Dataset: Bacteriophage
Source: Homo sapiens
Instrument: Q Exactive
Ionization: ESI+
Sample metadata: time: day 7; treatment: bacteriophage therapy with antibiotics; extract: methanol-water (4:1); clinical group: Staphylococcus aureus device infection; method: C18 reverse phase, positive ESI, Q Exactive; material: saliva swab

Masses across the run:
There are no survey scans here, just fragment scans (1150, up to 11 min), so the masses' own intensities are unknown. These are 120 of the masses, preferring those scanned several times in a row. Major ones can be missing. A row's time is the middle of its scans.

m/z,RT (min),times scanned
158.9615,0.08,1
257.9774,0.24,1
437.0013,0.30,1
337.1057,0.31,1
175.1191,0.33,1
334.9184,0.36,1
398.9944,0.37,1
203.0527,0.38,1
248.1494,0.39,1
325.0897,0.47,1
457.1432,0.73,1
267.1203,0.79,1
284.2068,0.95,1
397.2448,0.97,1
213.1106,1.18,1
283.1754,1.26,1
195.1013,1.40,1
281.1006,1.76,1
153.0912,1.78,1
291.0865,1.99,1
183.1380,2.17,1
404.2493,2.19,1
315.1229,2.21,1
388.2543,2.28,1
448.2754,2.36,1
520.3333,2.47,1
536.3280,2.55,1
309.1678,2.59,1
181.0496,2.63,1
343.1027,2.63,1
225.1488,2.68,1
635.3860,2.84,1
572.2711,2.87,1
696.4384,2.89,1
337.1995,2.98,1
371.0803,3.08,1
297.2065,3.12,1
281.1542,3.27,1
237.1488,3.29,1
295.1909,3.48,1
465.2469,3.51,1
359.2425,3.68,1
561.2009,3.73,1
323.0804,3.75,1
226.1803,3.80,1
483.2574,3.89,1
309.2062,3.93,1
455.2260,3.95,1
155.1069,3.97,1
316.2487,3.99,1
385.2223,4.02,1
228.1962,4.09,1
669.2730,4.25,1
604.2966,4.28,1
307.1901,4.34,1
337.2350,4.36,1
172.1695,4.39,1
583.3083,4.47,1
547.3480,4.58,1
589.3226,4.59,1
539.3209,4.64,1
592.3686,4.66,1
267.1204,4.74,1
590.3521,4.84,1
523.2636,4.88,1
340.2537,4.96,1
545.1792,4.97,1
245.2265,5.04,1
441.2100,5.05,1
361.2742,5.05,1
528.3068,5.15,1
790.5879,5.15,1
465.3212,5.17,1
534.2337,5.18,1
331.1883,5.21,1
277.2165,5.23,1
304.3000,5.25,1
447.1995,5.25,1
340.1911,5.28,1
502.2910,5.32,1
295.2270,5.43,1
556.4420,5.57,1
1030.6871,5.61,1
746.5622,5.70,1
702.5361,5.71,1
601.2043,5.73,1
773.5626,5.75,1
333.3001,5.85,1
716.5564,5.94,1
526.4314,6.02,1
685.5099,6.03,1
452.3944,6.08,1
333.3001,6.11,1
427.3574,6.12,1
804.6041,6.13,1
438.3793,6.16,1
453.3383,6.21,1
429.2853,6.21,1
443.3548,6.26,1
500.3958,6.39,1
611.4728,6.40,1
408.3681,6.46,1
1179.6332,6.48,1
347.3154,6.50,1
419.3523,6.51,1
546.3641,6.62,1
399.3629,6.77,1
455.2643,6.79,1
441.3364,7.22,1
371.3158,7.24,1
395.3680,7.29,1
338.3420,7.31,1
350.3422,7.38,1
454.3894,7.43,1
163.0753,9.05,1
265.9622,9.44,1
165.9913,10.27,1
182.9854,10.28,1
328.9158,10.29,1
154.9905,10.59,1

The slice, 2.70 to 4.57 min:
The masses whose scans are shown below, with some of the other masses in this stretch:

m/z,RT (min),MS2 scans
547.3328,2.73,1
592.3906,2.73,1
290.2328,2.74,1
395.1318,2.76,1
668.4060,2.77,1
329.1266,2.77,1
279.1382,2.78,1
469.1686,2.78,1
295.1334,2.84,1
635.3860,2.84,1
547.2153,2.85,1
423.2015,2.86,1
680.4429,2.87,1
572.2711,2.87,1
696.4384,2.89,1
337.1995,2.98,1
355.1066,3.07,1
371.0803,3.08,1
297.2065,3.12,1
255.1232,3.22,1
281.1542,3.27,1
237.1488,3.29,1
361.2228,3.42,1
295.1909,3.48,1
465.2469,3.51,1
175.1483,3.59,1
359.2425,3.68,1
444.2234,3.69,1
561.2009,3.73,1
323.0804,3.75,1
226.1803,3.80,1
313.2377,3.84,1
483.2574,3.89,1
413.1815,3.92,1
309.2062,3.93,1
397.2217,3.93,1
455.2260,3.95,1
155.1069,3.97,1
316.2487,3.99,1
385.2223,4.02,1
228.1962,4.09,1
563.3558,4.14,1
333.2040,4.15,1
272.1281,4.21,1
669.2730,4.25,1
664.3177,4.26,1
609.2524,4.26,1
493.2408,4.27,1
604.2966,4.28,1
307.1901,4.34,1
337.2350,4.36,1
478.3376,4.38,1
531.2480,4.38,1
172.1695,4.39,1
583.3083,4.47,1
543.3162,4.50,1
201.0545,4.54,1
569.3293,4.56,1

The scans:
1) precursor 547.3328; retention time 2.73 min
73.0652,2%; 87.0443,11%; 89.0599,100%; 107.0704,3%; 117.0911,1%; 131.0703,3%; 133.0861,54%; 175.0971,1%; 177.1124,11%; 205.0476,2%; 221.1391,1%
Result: [M+H]+ of C24H50O13; best candidate, uncertain: dodecaethylene glycol, OCCOCCOCCOCCOCCOCCOCCOCCOCCOCCOCCOCCO. Likely class: Organooxygen compounds.
Peaks: 177.1124 C8H17O4+; 133.0861 C6H13O3+; 89.0599 C4H9O2+; 87.0443 C4H7O2+
Chance of each structure for C24H50O13 [M+H]+: dodecaethylene glycol, OCCOCCOCCOCCOCCOCCOCCOCCOCCOCCOCCOCCO 61%; other 39%

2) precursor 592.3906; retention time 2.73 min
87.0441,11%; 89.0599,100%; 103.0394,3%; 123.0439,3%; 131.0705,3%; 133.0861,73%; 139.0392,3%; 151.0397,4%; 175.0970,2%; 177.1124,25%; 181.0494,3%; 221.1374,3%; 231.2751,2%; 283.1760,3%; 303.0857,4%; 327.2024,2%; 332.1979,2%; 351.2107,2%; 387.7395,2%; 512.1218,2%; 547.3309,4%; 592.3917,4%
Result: C26H58NO13+; most likely C26H54O13 as [M+NH4]+. No structure assigned. Likely class: Organooxygen compounds.
Peaks: 592.3917 C26H58NO13+ (precursor); 177.1124 C8H17O4+; 133.0861 C6H13O3+; 89.0599 C4H9O2+; 87.0441 C4H7O2+
Chance of each structure for C26H54O13 [M+NH4]+: CCOCCOCCOCCOCCOCCOCCOCCOCCOCCOCCOCCOCCO 43%; OCCOCCOCCOCCOCCOCCCCOCCOCCOCCOCCOCCOCCO 5%; other 52%

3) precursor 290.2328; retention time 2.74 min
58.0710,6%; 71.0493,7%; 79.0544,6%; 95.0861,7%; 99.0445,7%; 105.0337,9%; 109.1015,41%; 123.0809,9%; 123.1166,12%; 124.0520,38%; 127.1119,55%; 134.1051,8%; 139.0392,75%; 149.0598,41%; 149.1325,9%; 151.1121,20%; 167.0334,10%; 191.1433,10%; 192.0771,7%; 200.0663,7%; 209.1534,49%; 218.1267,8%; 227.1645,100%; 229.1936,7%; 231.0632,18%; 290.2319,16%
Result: Best ion formula, uncertain: C15H32NO4+.
Peaks: 290.2319 C15H32NO4+ (precursor); 227.1645 C13H23O3+; 209.1534 C13H21O2+; 191.1433 C13H19O+; 151.1121 C10H15O+; 149.1325 C11H17+; 127.1119 C8H15O+ (C7H17NO3 lost); 124.0520 C7H8O2+•; 123.1166 C9H15+; 123.0809 C8H11O+; 109.1015 C8H13+; 105.0337 C7H5O+; 99.0445 C5H7O2+; 95.0861 C7H11+; 79.0544 C6H7+; 71.0493 C4H7O+

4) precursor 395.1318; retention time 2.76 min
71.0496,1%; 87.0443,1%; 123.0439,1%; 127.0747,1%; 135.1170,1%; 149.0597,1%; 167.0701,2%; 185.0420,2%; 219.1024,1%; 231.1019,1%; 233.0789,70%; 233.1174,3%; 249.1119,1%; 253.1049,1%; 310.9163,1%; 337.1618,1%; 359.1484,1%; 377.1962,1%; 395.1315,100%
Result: C17H24NaO9+; most likely C17H24O9 as [M+Na]+. No structure assigned.
Peaks: 395.1315 C17H24NaO9+ (precursor); 233.0789 C11H14NaO4+ (C6H10O5 lost)

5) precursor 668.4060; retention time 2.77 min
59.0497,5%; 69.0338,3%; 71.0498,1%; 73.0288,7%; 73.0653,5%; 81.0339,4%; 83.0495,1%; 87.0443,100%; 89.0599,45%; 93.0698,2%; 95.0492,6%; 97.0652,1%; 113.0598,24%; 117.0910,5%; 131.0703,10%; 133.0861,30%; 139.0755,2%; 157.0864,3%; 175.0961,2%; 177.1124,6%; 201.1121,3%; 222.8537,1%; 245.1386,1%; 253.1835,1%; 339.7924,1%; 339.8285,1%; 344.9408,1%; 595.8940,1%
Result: Low-mass fragments fit 133.0861 C6H13O3+, 131.0703 C6H11O3+, 117.0910 C6H13O2+, 113.0598 C6H9O2+, 95.0492 C6H7O+, 89.0599 C4H9O2+, 87.0443 C4H7O2+, 73.0288 C3H5O2+, 59.0497 C3H7O+. Possible markers: 133.0861 (polyethylene glycol unit), 89.0599 (polyethylene glycol unit).

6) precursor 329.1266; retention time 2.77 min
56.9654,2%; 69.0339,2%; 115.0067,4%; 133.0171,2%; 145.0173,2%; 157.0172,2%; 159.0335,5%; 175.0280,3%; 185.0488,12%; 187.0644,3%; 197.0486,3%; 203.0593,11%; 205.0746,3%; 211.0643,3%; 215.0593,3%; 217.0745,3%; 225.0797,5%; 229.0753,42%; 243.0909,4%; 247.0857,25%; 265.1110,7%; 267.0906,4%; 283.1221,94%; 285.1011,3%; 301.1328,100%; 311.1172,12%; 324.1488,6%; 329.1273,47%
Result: Likely metal adduct ion.

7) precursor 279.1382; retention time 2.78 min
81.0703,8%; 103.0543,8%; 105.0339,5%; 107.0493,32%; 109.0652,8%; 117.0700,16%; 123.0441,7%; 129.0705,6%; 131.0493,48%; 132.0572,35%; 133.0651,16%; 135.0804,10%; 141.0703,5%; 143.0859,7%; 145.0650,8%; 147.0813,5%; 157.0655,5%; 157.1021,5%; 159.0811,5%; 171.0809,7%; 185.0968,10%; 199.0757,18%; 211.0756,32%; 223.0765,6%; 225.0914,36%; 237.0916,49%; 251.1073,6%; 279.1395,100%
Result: C19H19O2+; most likely C19H18O2 as [M+H]+. No structure assigned.
Peaks: 279.1395 C19H19O2+ (precursor); 251.1073 C17H15O2+ (C2H4 lost); 237.0916 C16H13O2+ (C3H6 lost); 225.0914 C15H13O2+ (C4H6 lost); 223.0765 C15H11O2+ (C4H8 lost); 211.0756 C14H11O2+ (C5H8 lost); 199.0757 C13H11O2+ (C6H8 lost); 185.0968 C13H13O+ (C6H6O lost); 171.0809 C12H11O+ (C7H8O lost); 159.0811 C11H11O+ (C8H8O lost); 157.1021 C12H13+ (C7H6O2 lost); 157.0655 C11H9O+ (C8H10O lost); 147.0813 C10H11O+ (C9H8O lost); 145.0650 C10H9O+ (C9H10O lost); 143.0859 C11H11+ (C8H8O2 lost); 141.0703 C11H9+ (C8H10O2 lost); 135.0804 C9H11O+ (C10H8O lost); 133.0651 C9H9O+ (C10H10O lost); 132.0572 C9H8O+•; 131.0493 C9H7O+ (C10H12O lost); 129.0705 C10H9+ (C9H10O2 lost); 123.0441 C7H7O2+ (C12H12 lost); 117.0700 C9H9+ (C10H10O2 lost); 109.0652 C7H9O+ (C12H10O lost); 107.0493 C7H7O+ (C12H12O lost); 105.0339 C7H5O+ (C12H14O lost); 103.0543 C8H7+ (C11H12O2 lost); 81.0703 C6H9+ (C13H10O2 lost)
Chance of each structure: Oc1ccc2cc1Oc1ccc(cc1)CCC=CC=CC2 as [M+H]+ 26%; Oc1ccc2cc1Oc1ccc(cc1)CCC=CC(O)CC2 as [M+H-H2O]+ 4%; other 70%

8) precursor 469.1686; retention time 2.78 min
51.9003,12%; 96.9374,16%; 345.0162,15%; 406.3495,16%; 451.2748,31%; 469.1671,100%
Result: Best ion formula, uncertain: C20H30NaO11+. A better scan would help confirm this.

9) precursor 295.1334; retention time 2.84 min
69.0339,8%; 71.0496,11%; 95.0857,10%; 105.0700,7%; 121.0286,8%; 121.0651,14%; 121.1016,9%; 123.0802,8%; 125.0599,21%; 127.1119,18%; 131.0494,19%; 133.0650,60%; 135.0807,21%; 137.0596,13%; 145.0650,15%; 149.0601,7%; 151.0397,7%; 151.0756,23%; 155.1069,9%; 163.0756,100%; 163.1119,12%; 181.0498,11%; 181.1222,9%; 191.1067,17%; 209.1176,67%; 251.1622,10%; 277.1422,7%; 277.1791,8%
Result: Best ion formula, uncertain: C19H19O3+.
Peaks: 191.1067 C12H15O2+ (C7H4O lost); 163.1119 C11H15O+ (C8H4O2 lost); 163.0756 C10H11O2+ (C9H8O lost); 151.0756 C9H11O2+ (C10H8O lost); 151.0397 C8H7O3+ (C11H12 lost); 149.0601 C9H9O2+ (C10H10O lost); 145.0650 C10H9O+ (C9H10O2 lost); 137.0596 C8H9O2+ (C11H10O lost); 135.0807 C9H11O+ (C10H8O2 lost); 133.0650 C9H9O+ (C10H10O2 lost); 131.0494 C9H7O+ (C10H12O2 lost); 125.0599 C7H9O2+ (C12H10O lost); 123.0802 C8H11O+ (C11H8O2 lost); 121.1016 C9H13+ (C10H6O3 lost); 121.0651 C8H9O+ (C11H10O2 lost); 121.0286 C7H5O2+ (C12H14O lost); 105.0700 C8H9+ (C11H10O3 lost); 95.0857 C7H11+; 71.0496 C4H7O+; 69.0339 C4H5O+

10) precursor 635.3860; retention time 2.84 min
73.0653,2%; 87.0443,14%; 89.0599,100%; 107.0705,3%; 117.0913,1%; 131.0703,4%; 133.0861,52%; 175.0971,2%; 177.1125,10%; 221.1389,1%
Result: Likely HO-PEG14-OH, OCCOCCOCCOCCOCCOCCOCCOCCOCCOCCOCCOCCOCCOCCO (C28H58O15, [M+H]+). Likely class: Organooxygen compounds.
Peaks: 177.1125 C8H17O4+ (*CCOCCOCCOCCO); 133.0861 C6H13O3+ (*CCOCCOCCO); 89.0599 C4H9O2+ (*CCOCCO); 87.0443 C4H7O2+
Chance of each structure for C28H58O15 [M+H]+: HO-PEG14-OH, OCCOCCOCCOCCOCCOCCOCCOCCOCCOCCOCCOCCOCCOCCO 83%; other 17%

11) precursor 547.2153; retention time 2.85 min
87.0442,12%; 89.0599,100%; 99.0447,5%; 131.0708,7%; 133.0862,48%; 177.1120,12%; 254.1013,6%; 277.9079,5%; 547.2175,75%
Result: Best ion formula, uncertain: C26H36NaO11+. This ion alone may not settle the call.
Peaks: 547.2175 C26H36NaO11+ (precursor); 177.1120 C8H17O4+; 133.0862 C6H13O3+; 131.0708 C6H11O3+; 99.0447 C5H7O2+; 89.0599 C4H9O2+; 87.0442 C4H7O2+

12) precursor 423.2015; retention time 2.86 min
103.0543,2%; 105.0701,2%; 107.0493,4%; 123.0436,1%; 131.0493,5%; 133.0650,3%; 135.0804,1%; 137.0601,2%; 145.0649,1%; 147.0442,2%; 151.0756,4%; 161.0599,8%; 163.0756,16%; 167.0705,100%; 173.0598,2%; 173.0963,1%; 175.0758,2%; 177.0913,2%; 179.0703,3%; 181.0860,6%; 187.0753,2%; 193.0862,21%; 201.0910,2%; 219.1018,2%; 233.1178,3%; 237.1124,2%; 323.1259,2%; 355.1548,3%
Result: [M+H]+ of C22H30O8; best candidate, uncertain: 5,5'-Dimethoxysecoisolariciresinol, COc1cc(CC(CO)C(CO)Cc2cc(OC)c(O)c(OC)c2)cc(OC)c1O. Likely class: Dibenzylbutane lignans.
Peaks: 193.0862 C11H13O3+; 181.0860 C10H13O3+; 167.0705 C9H11O3+; 163.0756 C10H11O2+; 161.0599 C10H9O2+; 131.0493 C9H7O+; 107.0493 C7H7O+
Chance of each structure for C22H30O8 [M+H]+: 5,5'-Dimethoxysecoisolariciresinol, COc1cc(CC(CO)C(CO)Cc2cc(OC)c(O)c(OC)c2)cc(OC)c1O 56%; COc1cc(CC(O)C(O)CC(O)CCc2cc(OC)c(O)c(OC)c2)ccc1O 4%; other 40%

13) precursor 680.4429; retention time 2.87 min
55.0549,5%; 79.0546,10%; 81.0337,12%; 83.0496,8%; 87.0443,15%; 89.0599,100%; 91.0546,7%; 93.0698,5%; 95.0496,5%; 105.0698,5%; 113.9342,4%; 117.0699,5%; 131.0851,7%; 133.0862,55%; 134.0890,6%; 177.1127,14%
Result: Tentatively OCCOCCOCCOCCOCCOCCOCCCCOCCOCCOCCOCCOCCOCCOCCO or a related isomer (C30H62O15, [M+NH4]+). Likely class: Organooxygen compounds. A better scan would help confirm this.
Peaks: 177.1127 C8H17O4+; 133.0862 C6H13O3+; 131.0851 C10H11+; 117.0699 C9H9+; 105.0698 C8H9+; 95.0496 C6H7O+; 93.0698 C7H9+; 91.0546 C7H7+; 89.0599 C4H9O2+; 87.0443 C4H7O2+; 83.0496 C5H7O+; 81.0337 C5H5O+; 79.0546 C6H7+; 55.0549 C4H7+

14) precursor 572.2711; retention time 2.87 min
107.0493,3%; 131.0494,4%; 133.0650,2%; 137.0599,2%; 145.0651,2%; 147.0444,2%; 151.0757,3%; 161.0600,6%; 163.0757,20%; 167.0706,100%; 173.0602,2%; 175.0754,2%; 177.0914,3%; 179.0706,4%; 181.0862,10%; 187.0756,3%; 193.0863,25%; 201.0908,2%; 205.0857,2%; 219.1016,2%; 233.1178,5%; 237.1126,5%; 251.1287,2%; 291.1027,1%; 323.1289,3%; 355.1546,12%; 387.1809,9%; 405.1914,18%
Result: Tentatively Ssioriside, COc1cc(CC(CO)C(COC2OCC(O)C(O)C2O)Cc2cc(OC)c(O)c(OC)c2)cc(OC)c1O or a related isomer (C27H38O12, [M+NH4]+). Likely class: Lignan glycosides.
Peaks: 405.1914 C22H29O7+ (C5H13NO5 lost); 237.1126 C13H17O4+; 233.1178 C14H17O3+; 193.0863 C11H13O3+; 181.0862 C10H13O3+; 167.0706 C9H11O3+; 163.0757 C10H11O2+; 161.0600 C10H9O2+; 131.0494 C9H7O+

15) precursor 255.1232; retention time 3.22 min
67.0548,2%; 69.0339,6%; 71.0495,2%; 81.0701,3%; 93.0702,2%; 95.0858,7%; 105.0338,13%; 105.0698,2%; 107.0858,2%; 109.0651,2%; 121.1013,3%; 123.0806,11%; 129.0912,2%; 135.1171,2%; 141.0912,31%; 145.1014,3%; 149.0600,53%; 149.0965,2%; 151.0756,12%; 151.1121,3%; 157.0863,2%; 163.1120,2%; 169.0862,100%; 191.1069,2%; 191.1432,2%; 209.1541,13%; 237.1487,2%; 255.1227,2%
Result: The ion is C13H19O5+.
Peaks: 255.1227 C13H19O5+ (precursor); 169.0862 C9H13O3+ (C4H6O2 lost); 151.0756 C9H11O2+ (C4H8O3 lost); 149.0600 C9H9O2+ (C4H10O3 lost); 141.0912 C8H13O2+ (C5H6O3 lost); 123.0806 C8H11O+ (C5H8O4 lost); 105.0338 C7H5O+ (C6H14O4 lost); 95.0858 C7H11+ (C6H8O5 lost); 69.0339 C4H5O+ (C9H14O4 lost)

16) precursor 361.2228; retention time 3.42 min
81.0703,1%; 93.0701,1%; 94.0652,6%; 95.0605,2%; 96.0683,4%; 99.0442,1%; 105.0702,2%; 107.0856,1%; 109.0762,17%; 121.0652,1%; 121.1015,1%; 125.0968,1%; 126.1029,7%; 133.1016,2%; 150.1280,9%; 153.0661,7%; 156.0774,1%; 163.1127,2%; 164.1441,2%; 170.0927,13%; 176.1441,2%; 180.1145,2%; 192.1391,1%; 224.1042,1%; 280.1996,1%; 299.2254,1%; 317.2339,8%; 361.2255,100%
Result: Losses from the precursor: CO2 to 317.2339. Low-mass fragments fit 170.0927 C7H12N3O2+, 164.1441 C11H18N+, 153.0661 C7H9N2O2+, 150.1280 C10H16N+, 133.1016 C10H13+, 126.1029 C6H12N3+, 121.1015 C9H13+, 121.0652 C8H9O+, 109.0762 C6H9N2+, 107.0856 C8H11+, 105.0702 C8H9+, 99.0442 C5H7O2+, 95.0605 C5H7N2+, 94.0652 C6H8N+, 93.0701 C7H9+, 81.0703 C6H9+.

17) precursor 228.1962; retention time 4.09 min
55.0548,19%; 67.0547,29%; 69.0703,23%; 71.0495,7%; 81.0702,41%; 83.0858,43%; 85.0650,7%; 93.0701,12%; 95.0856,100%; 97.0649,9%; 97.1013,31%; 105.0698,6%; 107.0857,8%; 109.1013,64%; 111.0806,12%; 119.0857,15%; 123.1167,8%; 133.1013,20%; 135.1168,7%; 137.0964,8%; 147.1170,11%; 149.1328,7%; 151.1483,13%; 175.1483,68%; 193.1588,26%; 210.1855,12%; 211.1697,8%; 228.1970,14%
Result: The ion is C13H26NO2+. Likely class: Fatty Acyls.
Peaks: 228.1970 C13H26NO2+ (precursor); 211.1697 C13H23O2+ (NH3 lost); 210.1855 C13H24NO+ (H2O lost); 193.1588 C13H21O+ (H2O + NH3 lost); 175.1483 C13H19+ (2 H2O + NH3 lost); 151.1483 C11H19+ (C2H7NO2 lost); 149.1328 C11H17+; 147.1170 C11H15+; 135.1168 C10H15+; 133.1013 C10H13+; 123.1167 C9H15+ (C4H11NO2 lost); 119.0857 C9H11+; 111.0806 C7H11O+ (C6H15NO lost); 109.1013 C8H13+ (C5H13NO2 lost); 107.0857 C8H11+; 105.0698 C8H9+; 97.1013 C7H13+ (C6H13NO2 lost); 97.0649 C6H9O+ (C7H17NO lost); 95.0856 C7H11+ (C6H15NO2 lost); 93.0701 C7H9+; 85.0650 C5H9O+ (C8H17NO lost); 83.0858 C6H11+ (C7H15NO2 lost); 81.0702 C6H9+ (C7H17NO2 lost); 71.0495 C4H7O+ (C9H19NO lost); 69.0703 C5H9+ (C8H17NO2 lost); 67.0547 C5H7+ (C8H19NO2 lost); 55.0548 C4H7+ (C9H19NO2 lost)

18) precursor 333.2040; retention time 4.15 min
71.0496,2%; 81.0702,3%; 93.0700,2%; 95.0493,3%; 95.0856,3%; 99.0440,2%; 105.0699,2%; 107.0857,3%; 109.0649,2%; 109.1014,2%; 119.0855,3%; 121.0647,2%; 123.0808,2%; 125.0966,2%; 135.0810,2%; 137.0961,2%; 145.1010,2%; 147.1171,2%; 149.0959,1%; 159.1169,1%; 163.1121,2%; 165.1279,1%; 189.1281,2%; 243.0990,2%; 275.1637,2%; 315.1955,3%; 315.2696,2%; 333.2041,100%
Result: The ion is C18H30NaO4+. This ion alone may not settle the call.
Peaks: 333.2041 C18H30NaO4+ (precursor); 189.1281 C13H17O+; 165.1279 C11H17O+ (C7H13NaO3 lost); 163.1121 C11H15O+ (C7H15NaO3 lost); 159.1169 C12H15+; 149.0959 C10H13O+ (C8H17NaO3 lost); 147.1171 C11H15+ (C7H15NaO4 lost); 145.1010 C11H13+; 137.0961 C9H13O+ (C9H17NaO3 lost); 135.0810 C9H11O+ (C9H19NaO3 lost); 125.0966 C8H13O+; 123.0808 C8H11O+; 121.0647 C8H9O+; 119.0855 C9H11+; 109.1014 C8H13+; 109.0649 C7H9O+; 107.0857 C8H11+; 105.0699 C8H9+; 99.0440 C5H7O2+; 95.0856 C7H11+; 95.0493 C6H7O+; 93.0700 C7H9+; 81.0702 C6H9+; 71.0496 C4H7O+

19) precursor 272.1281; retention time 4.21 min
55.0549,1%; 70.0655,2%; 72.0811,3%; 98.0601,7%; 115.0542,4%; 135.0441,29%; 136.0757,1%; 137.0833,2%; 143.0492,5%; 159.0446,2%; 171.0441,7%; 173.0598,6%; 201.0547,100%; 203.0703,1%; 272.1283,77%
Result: Level 3: C16H17NO3 | [M+H]+ | Piperyline or isomer | O=C(C=CC=Cc1ccc2c(c1)OCO2)N1CCCC1. Class: Benzodioxoles.
Peaks: 272.1283 C16H18NO3+ (precursor); 201.0547 C12H9O3+ (C4H9N lost); 173.0598 C11H9O2+ (C5H9NO lost); 171.0441 C11H7O2+ (C5H11NO lost); 159.0446 C10H7O2+ (C6H11NO lost); 143.0492 C10H7O+ (C6H11NO2 lost); 136.0757 C8H10NO+ (C8H8O2 lost); 135.0441 C8H7O2+ (C8H11NO lost); 115.0542 C9H7+ (C7H11NO3 lost); 98.0601 C5H8NO+ (C11H10O2 lost)

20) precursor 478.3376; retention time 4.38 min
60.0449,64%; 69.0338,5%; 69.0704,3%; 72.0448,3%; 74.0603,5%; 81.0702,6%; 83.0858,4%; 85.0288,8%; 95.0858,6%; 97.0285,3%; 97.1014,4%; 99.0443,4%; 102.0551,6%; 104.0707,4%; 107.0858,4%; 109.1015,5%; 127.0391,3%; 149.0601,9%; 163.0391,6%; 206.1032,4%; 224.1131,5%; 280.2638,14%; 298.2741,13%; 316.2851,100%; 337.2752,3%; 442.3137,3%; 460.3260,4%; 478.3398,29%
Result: The ion is C24H48NO8+. Likely class: Sphingolipids.
Peaks: 478.3398 C24H48NO8+ (precursor); 316.2851 C18H38NO3+ (C6H10O5 lost); 298.2741 C18H36NO2+ (C6H12O6 lost); 280.2638 C18H34NO+ (C6H14O7 lost); 224.1131 C8H18NO6+; 163.0391 C9H7O3+; 149.0601 C9H9O2+; 109.1015 C8H13+; 107.0858 C8H11+; 102.0551 C4H8NO2+; 95.0858 C7H11+; 85.0288 C4H5O2+; 83.0858 C6H11+; 81.0702 C6H9+; 74.0603 C3H8NO+; 69.0338 C4H5O+; 60.0449 C2H6NO+

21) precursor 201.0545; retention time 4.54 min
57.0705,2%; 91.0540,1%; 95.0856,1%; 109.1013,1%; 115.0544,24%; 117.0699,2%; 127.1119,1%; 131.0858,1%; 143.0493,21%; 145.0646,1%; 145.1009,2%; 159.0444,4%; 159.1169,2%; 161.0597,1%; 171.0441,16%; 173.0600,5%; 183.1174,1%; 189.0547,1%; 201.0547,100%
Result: The ion is C12H9O3+. Likely class: Benzodioxoles.
Peaks: 201.0547 C12H9O3+ (precursor); 173.0600 C11H9O2+ (CO lost); 171.0441 C11H7O2+ (CH2O lost); 159.0444 C10H7O2+ (C2H2O lost); 145.0646 C10H9O+ (C2O2 lost); 143.0493 C10H7O+ (C2H2O2 lost); 117.0699 C9H9+ (C3O3 lost); 115.0544 C9H7+ (C3H2O3 lost)

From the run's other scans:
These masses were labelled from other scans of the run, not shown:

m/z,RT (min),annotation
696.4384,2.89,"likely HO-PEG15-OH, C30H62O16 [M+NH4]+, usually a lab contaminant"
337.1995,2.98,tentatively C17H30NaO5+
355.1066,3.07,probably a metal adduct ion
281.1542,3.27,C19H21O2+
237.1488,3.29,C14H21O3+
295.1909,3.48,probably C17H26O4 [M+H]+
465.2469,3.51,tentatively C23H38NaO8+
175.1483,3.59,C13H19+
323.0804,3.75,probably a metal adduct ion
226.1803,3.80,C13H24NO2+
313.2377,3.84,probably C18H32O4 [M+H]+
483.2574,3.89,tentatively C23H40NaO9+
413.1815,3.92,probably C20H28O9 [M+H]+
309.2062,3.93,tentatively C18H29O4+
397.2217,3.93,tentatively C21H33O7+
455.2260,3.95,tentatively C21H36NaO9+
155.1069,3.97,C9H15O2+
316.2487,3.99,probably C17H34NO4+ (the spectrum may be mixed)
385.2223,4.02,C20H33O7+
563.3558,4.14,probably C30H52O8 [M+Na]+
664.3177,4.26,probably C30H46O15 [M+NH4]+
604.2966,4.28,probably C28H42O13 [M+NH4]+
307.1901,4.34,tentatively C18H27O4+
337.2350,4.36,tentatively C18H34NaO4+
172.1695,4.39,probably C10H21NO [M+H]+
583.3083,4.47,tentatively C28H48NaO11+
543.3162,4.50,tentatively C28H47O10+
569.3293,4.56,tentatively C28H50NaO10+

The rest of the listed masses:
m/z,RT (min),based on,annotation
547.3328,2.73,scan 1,"tentatively dodecaethylene glycol, C24H50O13 [M+H]+, usually a lab contaminant"
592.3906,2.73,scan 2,"probably C26H54O13 [M+NH4]+, in a PEG-type series, so probably a contaminant"
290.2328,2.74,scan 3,tentatively C15H32NO4+
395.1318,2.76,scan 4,probably C17H24O9 [M+Na]+
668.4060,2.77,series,"likely a PEG-type polymer or detergent, in a series 44.026 Da apart in neutral mass"
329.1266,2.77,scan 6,probably a metal adduct ion
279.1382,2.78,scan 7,probably C19H18O2 [M+H]+
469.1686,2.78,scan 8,tentatively C20H30NaO11+
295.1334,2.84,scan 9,tentatively C19H19O3+
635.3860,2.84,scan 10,"likely HO-PEG14-OH, C28H58O15 [M+H]+, usually a lab contaminant"
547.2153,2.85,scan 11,tentatively C26H36NaO11+
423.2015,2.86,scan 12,"tentatively 5,5'-Dimethoxysecoisolariciresinol, C22H30O8 [M+H]+"
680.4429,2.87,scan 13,"tentatively OCCOCCOCCOCCOCCOCCOCCCCOCCOCCOCCOCCOCCOCCOCCO or an isomer, C30H62O15 [M+NH4]+, usually a lab contaminant"
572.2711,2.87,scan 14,"tentatively Ssioriside or an isomer, C27H38O12 [M+NH4]+"
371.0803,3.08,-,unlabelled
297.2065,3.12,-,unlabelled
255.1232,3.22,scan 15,C13H19O5+
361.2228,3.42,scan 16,unlabelled
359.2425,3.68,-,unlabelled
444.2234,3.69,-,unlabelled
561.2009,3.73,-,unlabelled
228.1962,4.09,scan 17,C13H26NO2+
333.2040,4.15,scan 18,probably C18H30NaO4+
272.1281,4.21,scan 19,"tentatively Piperyline or an isomer, C16H17NO3 [M+H]+"
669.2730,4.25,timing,probably [M+Na]+ of the molecule that gives 664.3177 (C30H46O15)
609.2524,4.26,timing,probably [M+Na]+ of the molecule that gives 604.2966 (C28H42O13)
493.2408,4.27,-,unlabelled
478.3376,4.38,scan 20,C24H48NO8+
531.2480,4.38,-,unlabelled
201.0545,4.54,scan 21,C12H9O3+

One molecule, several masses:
- At 4.26 min, 2 masses probably come from one molecule, C30H46O15: 664.3177 [M+NH4]+ and 669.2730 [M+Na]+.
- At 4.28 min, 2 masses probably come from one molecule, C28H42O13: 604.2966 [M+NH4]+ and 609.2524 [M+Na]+.